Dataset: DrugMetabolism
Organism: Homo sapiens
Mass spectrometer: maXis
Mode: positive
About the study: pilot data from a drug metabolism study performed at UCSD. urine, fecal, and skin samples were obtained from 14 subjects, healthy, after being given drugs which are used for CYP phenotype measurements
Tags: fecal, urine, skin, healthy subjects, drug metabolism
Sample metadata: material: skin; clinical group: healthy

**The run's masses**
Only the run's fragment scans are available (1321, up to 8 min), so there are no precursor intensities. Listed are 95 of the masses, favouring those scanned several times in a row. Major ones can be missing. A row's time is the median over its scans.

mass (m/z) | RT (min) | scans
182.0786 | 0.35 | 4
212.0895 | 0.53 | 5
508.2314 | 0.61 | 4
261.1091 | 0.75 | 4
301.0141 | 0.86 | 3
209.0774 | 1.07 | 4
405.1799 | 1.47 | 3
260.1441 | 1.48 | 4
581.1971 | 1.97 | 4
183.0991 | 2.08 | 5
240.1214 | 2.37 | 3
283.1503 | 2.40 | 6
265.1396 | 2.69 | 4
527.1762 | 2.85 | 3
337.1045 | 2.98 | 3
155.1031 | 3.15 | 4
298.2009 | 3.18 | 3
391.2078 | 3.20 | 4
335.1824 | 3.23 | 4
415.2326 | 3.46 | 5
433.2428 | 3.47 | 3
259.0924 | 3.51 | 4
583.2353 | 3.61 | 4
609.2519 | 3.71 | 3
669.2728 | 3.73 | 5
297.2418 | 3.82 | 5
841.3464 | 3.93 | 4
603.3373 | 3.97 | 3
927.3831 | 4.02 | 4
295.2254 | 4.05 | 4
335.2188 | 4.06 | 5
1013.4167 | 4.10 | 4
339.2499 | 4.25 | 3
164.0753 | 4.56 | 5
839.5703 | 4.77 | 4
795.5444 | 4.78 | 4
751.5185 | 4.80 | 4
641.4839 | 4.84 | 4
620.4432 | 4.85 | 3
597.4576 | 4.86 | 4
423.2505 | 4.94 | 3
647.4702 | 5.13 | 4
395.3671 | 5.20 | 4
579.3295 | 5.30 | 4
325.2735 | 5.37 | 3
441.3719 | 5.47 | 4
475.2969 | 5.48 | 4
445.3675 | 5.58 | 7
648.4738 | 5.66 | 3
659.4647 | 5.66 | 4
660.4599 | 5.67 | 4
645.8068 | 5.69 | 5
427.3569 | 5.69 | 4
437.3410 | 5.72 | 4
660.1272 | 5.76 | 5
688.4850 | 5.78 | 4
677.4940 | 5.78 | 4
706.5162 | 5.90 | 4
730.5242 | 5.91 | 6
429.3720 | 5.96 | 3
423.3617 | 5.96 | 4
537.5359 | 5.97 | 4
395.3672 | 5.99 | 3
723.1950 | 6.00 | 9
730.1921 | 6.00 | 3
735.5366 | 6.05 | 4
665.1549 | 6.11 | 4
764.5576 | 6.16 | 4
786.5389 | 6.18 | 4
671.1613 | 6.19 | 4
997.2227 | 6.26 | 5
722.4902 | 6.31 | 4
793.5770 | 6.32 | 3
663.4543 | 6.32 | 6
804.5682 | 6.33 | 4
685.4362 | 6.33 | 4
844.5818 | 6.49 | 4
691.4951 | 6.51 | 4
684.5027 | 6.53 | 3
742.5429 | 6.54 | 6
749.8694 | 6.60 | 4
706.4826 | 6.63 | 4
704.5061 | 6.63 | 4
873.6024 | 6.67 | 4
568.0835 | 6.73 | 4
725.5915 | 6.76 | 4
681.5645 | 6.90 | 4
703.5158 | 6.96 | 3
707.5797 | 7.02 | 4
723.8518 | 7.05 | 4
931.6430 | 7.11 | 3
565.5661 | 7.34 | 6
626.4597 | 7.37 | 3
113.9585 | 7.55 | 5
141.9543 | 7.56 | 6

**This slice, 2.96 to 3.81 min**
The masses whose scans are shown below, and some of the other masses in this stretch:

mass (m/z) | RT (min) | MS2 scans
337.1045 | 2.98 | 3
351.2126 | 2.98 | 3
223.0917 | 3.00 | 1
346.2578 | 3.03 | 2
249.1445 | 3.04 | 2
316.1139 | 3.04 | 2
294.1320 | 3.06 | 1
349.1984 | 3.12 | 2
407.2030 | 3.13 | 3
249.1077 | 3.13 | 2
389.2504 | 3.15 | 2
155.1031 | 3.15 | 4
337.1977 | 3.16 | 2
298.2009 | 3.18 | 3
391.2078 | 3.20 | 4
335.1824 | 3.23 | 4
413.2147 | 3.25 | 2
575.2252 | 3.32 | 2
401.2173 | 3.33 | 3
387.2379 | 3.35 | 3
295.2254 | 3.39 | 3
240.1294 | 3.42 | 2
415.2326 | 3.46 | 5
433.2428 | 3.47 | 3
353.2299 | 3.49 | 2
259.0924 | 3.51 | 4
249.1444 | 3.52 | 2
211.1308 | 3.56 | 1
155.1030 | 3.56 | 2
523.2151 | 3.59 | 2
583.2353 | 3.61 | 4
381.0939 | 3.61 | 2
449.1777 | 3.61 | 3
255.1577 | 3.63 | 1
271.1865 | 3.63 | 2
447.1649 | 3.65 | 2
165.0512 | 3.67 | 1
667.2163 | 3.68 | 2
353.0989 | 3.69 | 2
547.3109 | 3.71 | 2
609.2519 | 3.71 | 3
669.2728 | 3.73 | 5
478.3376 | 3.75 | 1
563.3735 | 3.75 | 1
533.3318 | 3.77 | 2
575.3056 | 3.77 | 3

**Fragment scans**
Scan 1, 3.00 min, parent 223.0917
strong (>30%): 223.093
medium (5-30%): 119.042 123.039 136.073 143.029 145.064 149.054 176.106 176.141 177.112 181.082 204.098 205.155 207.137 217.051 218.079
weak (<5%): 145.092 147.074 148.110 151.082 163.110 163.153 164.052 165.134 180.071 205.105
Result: Precursor loses C2H2O to 181.082.

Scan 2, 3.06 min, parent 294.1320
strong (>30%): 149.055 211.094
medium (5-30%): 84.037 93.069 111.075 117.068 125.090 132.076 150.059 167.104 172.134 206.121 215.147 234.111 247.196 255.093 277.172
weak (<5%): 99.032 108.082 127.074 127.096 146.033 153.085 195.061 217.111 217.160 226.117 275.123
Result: The ion is C15H20NO5+. This scan alone may not settle the call. Some main peaks are unassigned, so the spectrum may be mixed.

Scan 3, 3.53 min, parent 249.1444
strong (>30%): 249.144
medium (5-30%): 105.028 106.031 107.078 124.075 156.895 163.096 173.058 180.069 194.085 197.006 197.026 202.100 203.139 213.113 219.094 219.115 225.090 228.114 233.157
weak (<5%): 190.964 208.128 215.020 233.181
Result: The ion is C13H22NaO3+. Another ion of the same compound would help confirm this.

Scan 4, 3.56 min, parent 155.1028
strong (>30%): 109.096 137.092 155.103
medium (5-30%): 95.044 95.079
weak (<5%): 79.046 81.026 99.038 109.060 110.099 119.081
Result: Precursor loses H2O to 137.092, CH2O2 to 109.096.

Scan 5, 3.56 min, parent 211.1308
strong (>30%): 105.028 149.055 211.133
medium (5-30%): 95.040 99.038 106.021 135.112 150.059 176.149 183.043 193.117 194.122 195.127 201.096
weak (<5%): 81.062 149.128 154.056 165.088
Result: The ion is C12H19O3+. This scan alone may not settle the call. Some main peaks are unassigned, so the spectrum may be mixed.

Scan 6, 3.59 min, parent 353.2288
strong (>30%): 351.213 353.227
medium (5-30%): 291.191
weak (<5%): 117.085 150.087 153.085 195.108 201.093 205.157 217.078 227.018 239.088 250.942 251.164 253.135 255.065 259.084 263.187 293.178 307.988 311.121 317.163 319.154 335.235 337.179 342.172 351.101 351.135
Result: Best ion formula, uncertain: C20H33O5+. Another ion of the same compound would help confirm this.

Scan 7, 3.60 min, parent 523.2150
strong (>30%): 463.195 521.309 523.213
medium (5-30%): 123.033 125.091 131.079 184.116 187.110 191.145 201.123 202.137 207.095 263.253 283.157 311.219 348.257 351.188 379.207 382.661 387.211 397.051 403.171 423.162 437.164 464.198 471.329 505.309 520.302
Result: Best ion formula, uncertain: C24H36NaO11+. This scan alone may not settle the call.

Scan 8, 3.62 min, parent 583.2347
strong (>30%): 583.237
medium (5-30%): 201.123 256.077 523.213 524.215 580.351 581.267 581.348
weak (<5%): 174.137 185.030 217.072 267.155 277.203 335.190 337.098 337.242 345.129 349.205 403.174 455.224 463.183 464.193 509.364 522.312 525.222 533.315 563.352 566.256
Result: Best ion formula, uncertain: C26H40NaO13+. This scan alone may not settle the call.

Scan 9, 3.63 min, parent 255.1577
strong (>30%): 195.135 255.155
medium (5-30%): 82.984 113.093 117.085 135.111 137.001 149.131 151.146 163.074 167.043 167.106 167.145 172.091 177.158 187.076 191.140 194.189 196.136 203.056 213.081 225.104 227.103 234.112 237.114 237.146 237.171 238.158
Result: Best ion formula, uncertain: C12H24NaO4+.
Peak assignments:
149.131 C11H17+
167.106 C10H15O2+
191.140 C11H20NaO+ loss of CH2O2 + H2O
195.135 C10H20NaO2+ loss of C2H4O2
237.146 C12H22NaO3+ loss of H2O
255.155 C12H24NaO4+ precursor

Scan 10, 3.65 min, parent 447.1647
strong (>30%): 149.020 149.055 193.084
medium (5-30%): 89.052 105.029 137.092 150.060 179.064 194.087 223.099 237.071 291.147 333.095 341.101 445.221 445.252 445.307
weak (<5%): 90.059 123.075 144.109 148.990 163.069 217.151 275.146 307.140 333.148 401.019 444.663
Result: Best ion formula, uncertain: C23H27O9+. This scan alone may not settle the call. Some main peaks are unassigned, so the spectrum may be mixed.

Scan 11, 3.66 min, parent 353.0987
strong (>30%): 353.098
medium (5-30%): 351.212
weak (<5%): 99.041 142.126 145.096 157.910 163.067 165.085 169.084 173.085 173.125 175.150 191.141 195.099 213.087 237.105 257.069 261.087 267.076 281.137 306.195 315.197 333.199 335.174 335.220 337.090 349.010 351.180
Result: The ion is C18H18NaO6+. Another ion of the same compound would help confirm this.

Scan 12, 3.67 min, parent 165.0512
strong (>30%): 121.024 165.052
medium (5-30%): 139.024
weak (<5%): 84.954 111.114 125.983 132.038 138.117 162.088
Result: Best ion formula, uncertain: C7H10NaO3+. This scan alone may not settle the call.

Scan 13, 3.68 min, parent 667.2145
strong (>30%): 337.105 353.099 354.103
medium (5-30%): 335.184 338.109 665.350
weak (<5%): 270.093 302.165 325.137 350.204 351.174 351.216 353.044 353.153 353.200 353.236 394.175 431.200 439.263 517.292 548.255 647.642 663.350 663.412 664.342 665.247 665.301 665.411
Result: Ranked ion formulas (unconfirmed): C31H40O14P+ 0.13.

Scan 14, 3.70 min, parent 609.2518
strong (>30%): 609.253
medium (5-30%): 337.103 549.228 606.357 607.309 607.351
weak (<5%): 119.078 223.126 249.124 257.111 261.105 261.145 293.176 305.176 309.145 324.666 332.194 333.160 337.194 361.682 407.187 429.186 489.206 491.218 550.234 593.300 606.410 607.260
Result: Best ion formula, uncertain: C28H42NaO13+.

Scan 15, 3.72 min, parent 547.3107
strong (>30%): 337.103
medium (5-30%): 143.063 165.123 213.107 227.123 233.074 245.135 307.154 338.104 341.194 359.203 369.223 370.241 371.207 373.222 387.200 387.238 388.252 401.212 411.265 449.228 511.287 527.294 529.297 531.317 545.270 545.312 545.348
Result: Precursor loses H2O to 529.297, 2 H2O to 511.287.

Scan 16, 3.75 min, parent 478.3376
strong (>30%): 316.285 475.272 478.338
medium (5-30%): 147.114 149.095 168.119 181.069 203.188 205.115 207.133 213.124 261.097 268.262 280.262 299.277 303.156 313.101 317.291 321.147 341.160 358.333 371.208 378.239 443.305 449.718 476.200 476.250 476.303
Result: A weak lead: HexCer 18:0;O2, C24H47NO8, [M+H]+.

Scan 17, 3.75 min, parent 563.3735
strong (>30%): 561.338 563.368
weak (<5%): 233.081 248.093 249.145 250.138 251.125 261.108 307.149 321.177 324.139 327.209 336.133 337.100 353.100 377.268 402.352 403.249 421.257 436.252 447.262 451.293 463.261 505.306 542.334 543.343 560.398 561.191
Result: Best ion formula, uncertain: C27H56NaO10+. Another ion of the same compound would help confirm this.

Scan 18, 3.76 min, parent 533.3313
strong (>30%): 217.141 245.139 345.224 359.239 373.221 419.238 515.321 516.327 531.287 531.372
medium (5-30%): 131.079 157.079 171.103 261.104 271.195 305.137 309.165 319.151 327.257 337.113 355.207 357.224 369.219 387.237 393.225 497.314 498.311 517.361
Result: Ion C27H49O10+, likely [M+H]+ of C27H48O10; structure open. This scan alone may not settle the call.
Peak assignments:
217.141 C11H21O4+
245.139 C12H21O5+
337.113 C13H21O10+
345.224 C18H33O6+
355.207 C19H31O6+
357.224 C19H33O6+
359.239 C19H35O6+
373.221 C19H33O7+
387.237 C20H35O7+
419.238 C24H35O6+
515.321 C27H47O9+ loss of H2O

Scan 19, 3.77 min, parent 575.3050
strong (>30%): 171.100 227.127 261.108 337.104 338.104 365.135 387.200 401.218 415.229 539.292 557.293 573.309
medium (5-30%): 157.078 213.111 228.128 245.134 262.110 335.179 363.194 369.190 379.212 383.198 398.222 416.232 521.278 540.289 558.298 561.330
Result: The ion is C28H47O12+. Class: Glycerolipids. This scan alone may not settle the call.
Peak assignments:
171.100 C9H15O3+
213.111 C11H17O4+
227.127 C12H19O4+
261.108 C15H17O4+
369.190 C19H29O7+
379.212 C21H31O6+
387.200 C19H31O8+
401.218 C20H33O8+
415.229 C21H35O8+
557.293 C28H45O11+ loss of H2O

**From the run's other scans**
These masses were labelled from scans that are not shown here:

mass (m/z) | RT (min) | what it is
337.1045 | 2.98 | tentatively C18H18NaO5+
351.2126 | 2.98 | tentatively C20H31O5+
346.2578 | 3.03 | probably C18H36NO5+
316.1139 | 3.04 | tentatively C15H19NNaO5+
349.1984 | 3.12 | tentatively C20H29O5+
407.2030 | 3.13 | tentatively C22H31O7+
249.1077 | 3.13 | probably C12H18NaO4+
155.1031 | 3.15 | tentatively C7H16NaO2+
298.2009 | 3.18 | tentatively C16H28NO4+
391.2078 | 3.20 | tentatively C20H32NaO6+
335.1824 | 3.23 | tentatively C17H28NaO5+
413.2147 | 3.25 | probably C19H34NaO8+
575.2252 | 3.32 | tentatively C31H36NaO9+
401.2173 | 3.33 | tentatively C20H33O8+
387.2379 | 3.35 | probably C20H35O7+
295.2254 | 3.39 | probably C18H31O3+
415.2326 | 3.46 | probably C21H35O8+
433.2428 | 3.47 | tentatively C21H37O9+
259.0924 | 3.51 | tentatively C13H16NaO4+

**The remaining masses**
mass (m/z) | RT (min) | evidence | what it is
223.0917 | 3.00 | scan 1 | unlabelled
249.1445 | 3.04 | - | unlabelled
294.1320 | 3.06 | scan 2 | probably C15H20NO5+ (the spectrum may be mixed)
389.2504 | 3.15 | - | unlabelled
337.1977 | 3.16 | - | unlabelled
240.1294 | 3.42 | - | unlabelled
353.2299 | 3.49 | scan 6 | tentatively C20H33O5+
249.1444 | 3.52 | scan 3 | probably C13H22NaO3+
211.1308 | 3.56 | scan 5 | probably C12H19O3+ (the spectrum may be mixed)
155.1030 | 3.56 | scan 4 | unlabelled
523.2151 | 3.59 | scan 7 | tentatively C24H36NaO11+
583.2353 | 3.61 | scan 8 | tentatively C26H40NaO13+
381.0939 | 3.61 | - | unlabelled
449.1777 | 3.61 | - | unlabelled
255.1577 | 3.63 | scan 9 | tentatively C12H24NaO4+
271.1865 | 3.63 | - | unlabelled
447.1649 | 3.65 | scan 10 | tentatively C23H27O9+ (the spectrum may be mixed)
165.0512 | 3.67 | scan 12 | tentatively C7H10NaO3+
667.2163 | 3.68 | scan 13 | unlabelled
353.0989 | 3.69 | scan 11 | probably C18H18NaO6+
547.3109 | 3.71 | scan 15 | unlabelled
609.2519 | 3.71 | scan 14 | tentatively C28H42NaO13+
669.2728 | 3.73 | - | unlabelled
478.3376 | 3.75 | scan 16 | tentatively HexCer 18:0;O2, C24H47NO8 [M+H]+
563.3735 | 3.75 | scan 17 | tentatively C27H56NaO10+
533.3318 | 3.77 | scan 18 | probably C27H48O10 [M+H]+
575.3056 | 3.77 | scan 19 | probably C28H47O12+